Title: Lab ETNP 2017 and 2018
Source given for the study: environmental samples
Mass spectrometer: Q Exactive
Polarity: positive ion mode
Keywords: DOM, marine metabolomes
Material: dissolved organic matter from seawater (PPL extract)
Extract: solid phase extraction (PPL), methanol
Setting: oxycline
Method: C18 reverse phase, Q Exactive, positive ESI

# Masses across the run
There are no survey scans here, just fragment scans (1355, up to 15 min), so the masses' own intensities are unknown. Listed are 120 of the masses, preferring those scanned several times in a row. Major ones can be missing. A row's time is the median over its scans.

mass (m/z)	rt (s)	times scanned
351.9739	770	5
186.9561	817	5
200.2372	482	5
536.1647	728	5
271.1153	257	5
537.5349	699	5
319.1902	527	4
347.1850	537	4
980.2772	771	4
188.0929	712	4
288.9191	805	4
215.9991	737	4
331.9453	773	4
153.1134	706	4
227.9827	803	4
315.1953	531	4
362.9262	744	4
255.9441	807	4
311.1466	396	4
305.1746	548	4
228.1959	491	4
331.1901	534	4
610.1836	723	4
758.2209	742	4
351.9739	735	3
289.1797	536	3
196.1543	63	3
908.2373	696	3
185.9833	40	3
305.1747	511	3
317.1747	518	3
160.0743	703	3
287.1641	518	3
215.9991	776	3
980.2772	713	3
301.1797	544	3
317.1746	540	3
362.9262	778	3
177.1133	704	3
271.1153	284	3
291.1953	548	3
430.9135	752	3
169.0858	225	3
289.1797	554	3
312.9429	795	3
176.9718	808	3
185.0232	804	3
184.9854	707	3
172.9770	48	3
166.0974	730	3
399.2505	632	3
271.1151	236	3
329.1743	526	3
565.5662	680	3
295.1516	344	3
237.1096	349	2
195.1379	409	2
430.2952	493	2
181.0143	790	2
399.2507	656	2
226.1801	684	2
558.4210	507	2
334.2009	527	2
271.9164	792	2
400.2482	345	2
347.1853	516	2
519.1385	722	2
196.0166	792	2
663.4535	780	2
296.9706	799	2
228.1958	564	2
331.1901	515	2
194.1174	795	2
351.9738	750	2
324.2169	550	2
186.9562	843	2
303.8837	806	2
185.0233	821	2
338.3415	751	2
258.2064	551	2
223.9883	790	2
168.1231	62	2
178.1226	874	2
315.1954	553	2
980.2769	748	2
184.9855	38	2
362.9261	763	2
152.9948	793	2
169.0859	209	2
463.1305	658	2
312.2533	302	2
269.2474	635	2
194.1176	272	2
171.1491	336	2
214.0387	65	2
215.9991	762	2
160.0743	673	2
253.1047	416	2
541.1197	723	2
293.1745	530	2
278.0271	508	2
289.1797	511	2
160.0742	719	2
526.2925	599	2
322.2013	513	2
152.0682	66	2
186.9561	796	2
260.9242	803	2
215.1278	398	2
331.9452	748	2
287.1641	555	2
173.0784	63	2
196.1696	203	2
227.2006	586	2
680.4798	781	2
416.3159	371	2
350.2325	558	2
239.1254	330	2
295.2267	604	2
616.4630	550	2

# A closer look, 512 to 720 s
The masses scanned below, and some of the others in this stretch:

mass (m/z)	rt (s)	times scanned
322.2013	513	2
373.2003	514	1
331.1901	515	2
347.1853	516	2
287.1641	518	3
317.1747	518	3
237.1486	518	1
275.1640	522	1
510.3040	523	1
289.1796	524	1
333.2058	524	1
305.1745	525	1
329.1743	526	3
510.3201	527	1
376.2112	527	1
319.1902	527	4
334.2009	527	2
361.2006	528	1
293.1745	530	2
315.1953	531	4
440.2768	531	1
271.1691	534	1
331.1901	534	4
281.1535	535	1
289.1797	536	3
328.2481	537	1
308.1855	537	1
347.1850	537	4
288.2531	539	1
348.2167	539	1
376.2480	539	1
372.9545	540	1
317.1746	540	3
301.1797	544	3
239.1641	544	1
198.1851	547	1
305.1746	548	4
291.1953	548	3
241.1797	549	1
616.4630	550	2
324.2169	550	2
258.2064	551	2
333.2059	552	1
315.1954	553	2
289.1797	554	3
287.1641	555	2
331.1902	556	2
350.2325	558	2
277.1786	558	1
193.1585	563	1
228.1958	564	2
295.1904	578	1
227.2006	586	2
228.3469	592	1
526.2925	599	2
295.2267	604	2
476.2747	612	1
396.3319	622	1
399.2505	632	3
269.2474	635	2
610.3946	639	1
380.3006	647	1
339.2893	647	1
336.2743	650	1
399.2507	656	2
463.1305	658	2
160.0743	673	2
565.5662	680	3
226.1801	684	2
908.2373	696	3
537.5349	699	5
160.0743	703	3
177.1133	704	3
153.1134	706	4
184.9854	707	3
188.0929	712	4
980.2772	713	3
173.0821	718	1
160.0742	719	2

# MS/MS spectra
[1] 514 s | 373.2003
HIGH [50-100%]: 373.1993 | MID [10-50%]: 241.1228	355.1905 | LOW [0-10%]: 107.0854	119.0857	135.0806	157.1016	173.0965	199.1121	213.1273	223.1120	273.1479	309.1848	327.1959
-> Fragment formulas: 355.1905 C22H27O4+, 273.1479 C17H21O3+, 241.1228 C16H17O2+, 107.0854 C8H11+. The ion is C22H29O5+. Confidence 0.98.

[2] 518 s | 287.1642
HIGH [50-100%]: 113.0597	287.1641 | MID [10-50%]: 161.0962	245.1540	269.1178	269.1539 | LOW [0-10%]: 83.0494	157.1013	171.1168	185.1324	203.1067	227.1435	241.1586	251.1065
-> The ion is C18H23O3+. Confidence 1.00.

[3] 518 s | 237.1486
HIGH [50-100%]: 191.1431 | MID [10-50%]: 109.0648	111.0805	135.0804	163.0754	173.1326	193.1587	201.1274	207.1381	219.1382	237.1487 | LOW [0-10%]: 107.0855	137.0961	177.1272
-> Assigned product ions: 219.1382 C14H19O2+, 191.1431 C13H19O+, 111.0805 C7H11O+. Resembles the [M+H]+ spectrum of Terrecyclic Acid (C=C1C(=O)CC2C3CCC(C(=O)O)C12CC3(C)C, m/z 249.1485); the precursor differs by -C. That gives C14H20O3 ([M+H]+). Treat the relationship as a lead only.

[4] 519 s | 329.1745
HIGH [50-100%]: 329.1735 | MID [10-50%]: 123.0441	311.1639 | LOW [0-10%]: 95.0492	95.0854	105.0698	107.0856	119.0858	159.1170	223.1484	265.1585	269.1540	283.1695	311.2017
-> The ion is C20H25O4+. Confidence 1.00.

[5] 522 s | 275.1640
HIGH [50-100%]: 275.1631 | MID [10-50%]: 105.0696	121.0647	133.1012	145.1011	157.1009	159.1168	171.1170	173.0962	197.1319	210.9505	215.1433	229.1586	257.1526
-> The ion is C17H23O3+. Confidence 1.00.

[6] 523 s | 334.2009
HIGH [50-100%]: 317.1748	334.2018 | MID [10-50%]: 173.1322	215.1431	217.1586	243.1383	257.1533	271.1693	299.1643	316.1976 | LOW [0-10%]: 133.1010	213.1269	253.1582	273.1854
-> Ion C19H28NO4+, likely [M+NH4]+ of C19H24O4; structure open. Confidence 0.93.

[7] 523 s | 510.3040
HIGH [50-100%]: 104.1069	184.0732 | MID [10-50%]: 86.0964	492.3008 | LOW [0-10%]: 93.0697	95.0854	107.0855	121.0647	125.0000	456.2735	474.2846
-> Low-mass fragments fit 121.0647 C8H9O+, 107.0855 C8H11+, 104.1069 C5H14NO+, 93.0697 C7H9+, 86.0964 C5H12N+. Possible markers: 104.1069 (choline). Candidate ion formulas, none certain: C25H45NNaO8+, score 0.15. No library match.

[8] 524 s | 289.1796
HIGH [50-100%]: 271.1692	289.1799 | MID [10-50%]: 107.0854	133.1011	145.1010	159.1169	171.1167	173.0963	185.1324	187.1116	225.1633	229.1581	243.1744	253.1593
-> The ion is C18H25O3+. Confidence 0.99.

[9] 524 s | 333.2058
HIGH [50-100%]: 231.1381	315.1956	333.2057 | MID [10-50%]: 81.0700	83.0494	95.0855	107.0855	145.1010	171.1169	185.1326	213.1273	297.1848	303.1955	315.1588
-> The ion is C20H29O4+. Confidence 0.99.

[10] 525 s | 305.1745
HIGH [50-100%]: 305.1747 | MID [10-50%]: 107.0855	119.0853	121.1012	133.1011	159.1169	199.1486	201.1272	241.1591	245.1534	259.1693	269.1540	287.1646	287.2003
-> The ion is C18H25O4+. Confidence 1.00.

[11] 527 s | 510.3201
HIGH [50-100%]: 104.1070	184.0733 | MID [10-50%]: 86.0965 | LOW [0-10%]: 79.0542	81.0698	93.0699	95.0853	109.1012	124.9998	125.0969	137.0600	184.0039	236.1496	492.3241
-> Assigned ions: 184.0733 C5H15NO4P+, 104.1070 C5H14NO+, 86.0965 C5H12N+. A weak lead: LPC 16:1;O, C24H48NO8P, [M+H]+. Confidence 0.91.

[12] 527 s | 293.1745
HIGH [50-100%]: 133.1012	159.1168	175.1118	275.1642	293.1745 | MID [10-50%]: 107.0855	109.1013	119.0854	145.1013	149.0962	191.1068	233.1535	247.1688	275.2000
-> Peaks explained: 175.1118 C12H15O+, 133.1012 C10H13+. The ion is C17H25O4+. Confidence 1.00.

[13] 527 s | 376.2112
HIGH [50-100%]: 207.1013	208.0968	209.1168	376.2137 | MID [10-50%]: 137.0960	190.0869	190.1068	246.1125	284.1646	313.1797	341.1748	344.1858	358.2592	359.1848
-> Assigned product ions: 344.1858 C20H26NO4+, 284.1646 C18H22NO2+, 209.1168 C12H17O3+, 208.0968 C11H14NO3+, 207.1013 C12H15O3+, 190.1068 C8H16NO4+. The ion is C21H30NO5+. Confidence 0.96.

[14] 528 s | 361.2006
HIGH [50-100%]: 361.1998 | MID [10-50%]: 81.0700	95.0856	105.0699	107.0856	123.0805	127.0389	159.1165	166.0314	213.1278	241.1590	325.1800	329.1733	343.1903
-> The ion is C21H29O5+. Confidence 1.00.

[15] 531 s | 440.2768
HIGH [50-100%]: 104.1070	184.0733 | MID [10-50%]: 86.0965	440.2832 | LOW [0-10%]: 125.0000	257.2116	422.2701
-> Lipid: LPC 12:0 (C20H42NO7P, [M+H]+). The spectrum gives chain length, not branching or attachment site.

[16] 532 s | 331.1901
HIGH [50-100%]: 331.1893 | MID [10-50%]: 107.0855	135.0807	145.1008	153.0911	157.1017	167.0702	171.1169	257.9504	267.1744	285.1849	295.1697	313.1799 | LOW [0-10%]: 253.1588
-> The ion is C20H27O4+. Confidence 1.00.

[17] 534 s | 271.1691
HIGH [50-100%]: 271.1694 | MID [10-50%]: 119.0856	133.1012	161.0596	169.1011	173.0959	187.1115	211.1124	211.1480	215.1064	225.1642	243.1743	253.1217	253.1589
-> The ion is C18H23O2+. Confidence 1.00.

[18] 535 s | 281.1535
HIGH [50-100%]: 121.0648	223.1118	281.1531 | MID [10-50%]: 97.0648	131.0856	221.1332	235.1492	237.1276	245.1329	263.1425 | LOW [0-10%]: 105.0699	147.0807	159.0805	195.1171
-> The ion is C19H21O2+. Confidence 1.00.

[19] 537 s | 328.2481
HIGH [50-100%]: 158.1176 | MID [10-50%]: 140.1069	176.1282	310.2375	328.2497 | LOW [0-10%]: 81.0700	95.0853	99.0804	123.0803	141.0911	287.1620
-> Level 3: C18H33NO4 | [M+H]+ | CC(C)CC1NC(=O)CCCCCCCC(C)OC(=O)CC1O or isomer

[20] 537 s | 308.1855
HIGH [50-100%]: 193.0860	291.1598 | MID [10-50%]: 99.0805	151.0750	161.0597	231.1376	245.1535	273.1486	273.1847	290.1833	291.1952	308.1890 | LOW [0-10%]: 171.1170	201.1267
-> Assigned product ions: 291.1598 C17H23O4+, 193.0860 C11H13O3+, 161.0597 C10H9O2+, 99.0805 C6H11O+. Ion C17H26NO4+, likely [M+NH4]+ of C17H22O4; structure open. Confidence 0.96.

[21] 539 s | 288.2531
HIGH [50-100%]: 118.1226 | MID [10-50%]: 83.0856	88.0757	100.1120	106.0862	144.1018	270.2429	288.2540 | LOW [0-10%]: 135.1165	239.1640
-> Peaks explained: 270.2429 C16H32NO2+, 118.1226 C6H16NO+, 106.0862 C4H12NO2+, 100.1120 C6H14N+, 88.0757 C4H10NO+, 83.0856 C6H11+. Ion C16H34NO3+, likely [M+H]+ of C16H33NO3; structure open. Confidence 0.92.

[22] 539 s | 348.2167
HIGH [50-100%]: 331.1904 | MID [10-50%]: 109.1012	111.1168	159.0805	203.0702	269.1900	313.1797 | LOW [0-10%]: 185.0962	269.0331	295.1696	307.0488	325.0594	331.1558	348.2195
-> Ion C20H30NO4+, likely [M+NH4]+ of C20H26O4; structure open. Confidence 0.98.

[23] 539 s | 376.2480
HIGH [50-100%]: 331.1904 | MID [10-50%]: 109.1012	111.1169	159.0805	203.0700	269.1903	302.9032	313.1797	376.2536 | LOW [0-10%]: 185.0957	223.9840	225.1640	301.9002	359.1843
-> The ion is C22H34NO4+. Confidence 0.99.

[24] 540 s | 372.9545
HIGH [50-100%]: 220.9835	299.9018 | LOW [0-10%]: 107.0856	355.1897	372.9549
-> Ion C13H15Br2N2O+, likely [M+H]+ of C13H14Br2N2O; structure open. Confidence 0.96. Class: Indoles and derivatives.

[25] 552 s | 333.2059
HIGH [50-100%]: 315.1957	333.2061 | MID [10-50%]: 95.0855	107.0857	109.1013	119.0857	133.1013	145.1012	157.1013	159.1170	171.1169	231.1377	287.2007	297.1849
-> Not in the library, but it fragments like 3,8,12,16-tetramethyl-7,18-dioxatricyclo[13.3.0.06,8]octadeca-2,11,15-trien-17-one (CC1=CCCC2(C)OC2CCC(C)=CC2OC(=O)C(C)=C2CC1) offset by +15.9949 = +O. Likely C20H28O4, observed as [M+H]+. The scaffold is a hypothesis.

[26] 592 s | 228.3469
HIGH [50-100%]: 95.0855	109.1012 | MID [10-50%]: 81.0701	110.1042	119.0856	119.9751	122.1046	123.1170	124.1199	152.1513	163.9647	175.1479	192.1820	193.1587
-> No formula scored well. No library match.

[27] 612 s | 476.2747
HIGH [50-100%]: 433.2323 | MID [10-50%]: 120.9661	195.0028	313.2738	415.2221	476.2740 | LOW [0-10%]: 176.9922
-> Fragments: 433.2323 C19H39NaO7P+, 313.2738 C19H37O3+. [M+Na]+ of LPE 16:0, C21H44NO7P; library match, given at the level the spectrum supports. Belongs to lysophosphatidylethanolamine.

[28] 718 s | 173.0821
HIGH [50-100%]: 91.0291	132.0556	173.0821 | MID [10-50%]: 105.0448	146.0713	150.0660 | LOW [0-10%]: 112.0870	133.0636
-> The ion is C9H9N4+. Confidence 0.96.

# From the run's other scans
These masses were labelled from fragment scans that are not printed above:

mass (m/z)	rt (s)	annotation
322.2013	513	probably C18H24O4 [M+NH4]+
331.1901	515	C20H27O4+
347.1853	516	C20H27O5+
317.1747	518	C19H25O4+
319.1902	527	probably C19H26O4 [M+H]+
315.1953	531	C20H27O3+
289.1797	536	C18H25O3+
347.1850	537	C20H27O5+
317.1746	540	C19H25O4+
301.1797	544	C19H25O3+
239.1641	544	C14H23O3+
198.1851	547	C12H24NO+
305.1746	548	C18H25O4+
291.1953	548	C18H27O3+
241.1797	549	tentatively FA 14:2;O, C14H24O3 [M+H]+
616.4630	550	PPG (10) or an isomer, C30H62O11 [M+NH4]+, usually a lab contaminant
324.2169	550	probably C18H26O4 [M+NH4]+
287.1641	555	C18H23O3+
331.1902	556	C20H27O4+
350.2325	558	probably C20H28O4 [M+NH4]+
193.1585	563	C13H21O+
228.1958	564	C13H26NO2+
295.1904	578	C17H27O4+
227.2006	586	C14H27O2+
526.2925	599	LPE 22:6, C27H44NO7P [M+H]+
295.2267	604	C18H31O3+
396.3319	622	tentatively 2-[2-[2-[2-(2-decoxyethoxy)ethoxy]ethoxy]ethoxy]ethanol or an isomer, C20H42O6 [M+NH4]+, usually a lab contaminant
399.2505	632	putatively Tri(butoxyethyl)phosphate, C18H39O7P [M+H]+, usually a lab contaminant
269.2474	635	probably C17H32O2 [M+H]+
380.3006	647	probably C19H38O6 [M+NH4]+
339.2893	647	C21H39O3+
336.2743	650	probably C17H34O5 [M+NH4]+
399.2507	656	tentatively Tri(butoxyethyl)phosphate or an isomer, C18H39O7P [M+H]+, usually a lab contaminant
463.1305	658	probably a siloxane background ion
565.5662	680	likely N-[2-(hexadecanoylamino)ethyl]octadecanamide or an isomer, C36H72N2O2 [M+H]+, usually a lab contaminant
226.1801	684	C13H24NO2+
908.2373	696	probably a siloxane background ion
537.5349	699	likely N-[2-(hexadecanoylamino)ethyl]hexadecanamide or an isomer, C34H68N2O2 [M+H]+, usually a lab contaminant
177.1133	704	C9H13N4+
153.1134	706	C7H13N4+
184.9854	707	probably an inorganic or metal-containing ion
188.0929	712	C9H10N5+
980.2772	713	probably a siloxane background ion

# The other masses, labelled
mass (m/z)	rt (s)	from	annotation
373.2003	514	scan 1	C22H29O5+
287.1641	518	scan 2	C18H23O3+
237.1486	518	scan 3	probably C14H20O3 [M+H]+
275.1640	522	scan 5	C17H23O3+
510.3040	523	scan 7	unknown
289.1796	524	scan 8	C18H25O3+
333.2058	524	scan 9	C20H29O4+
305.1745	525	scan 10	C18H25O4+
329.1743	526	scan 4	C20H25O4+
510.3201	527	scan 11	tentatively LPC 16:1;O, C24H48NO8P [M+H]+
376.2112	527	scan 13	C21H30NO5+
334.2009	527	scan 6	probably C19H24O4 [M+NH4]+
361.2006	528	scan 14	C21H29O5+
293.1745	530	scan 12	C17H25O4+
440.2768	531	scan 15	LPC 12:0, C20H42NO7P [M+H]+
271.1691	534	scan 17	C18H23O2+
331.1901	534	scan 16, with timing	probably [M+H]+ of the molecule that gives 348.2167 (C20H26O4)
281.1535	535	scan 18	C19H21O2+
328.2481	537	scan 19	tentatively CC(C)CC1NC(=O)CCCCCCCC(C)OC(=O)CC1O or an isomer, C18H33NO4 [M+H]+
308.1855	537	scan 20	probably C17H22O4 [M+NH4]+
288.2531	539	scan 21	probably C16H33NO3 [M+H]+
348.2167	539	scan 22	probably C20H26O4 [M+NH4]+
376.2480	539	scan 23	C22H34NO4+
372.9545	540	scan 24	probably C13H14Br2N2O [M+H]+
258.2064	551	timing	probably [M+NH4]+ of the molecule that gives 241.1797 (tentatively FA 14:2;O)
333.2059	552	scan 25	probably C20H28O4 [M+H]+
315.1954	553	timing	probably [M+H-H2O]+ of the molecule that gives 333.2059 (C20H28O4)
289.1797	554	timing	probably [M+H-H2O]+ of the molecule that gives 324.2169 (C18H26O4)
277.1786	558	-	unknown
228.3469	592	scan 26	unknown
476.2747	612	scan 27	putatively LPE 16:0, C21H44NO7P [M+Na]+
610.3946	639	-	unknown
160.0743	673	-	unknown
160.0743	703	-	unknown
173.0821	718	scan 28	C9H9N4+
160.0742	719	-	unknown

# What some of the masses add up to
- At 539 s, 2 masses probably come from one molecule, C20H26O4: 348.2167 [M+NH4]+ and 331.1901 [M+H]+.
- At 549 s, 2 masses probably come from one molecule, tentatively FA 14:2;O (C14H24O3): 241.1797 [M+H]+ and 258.2064 [M+NH4]+.
- At 550 s, 2 masses probably come from one molecule, C18H26O4: 324.2169 [M+NH4]+ and 289.1797 [M+H-H2O]+.
- At 552 s, 2 masses probably come from one molecule, C20H28O4: 333.2059 [M+H]+ and 315.1954 [M+H-H2O]+.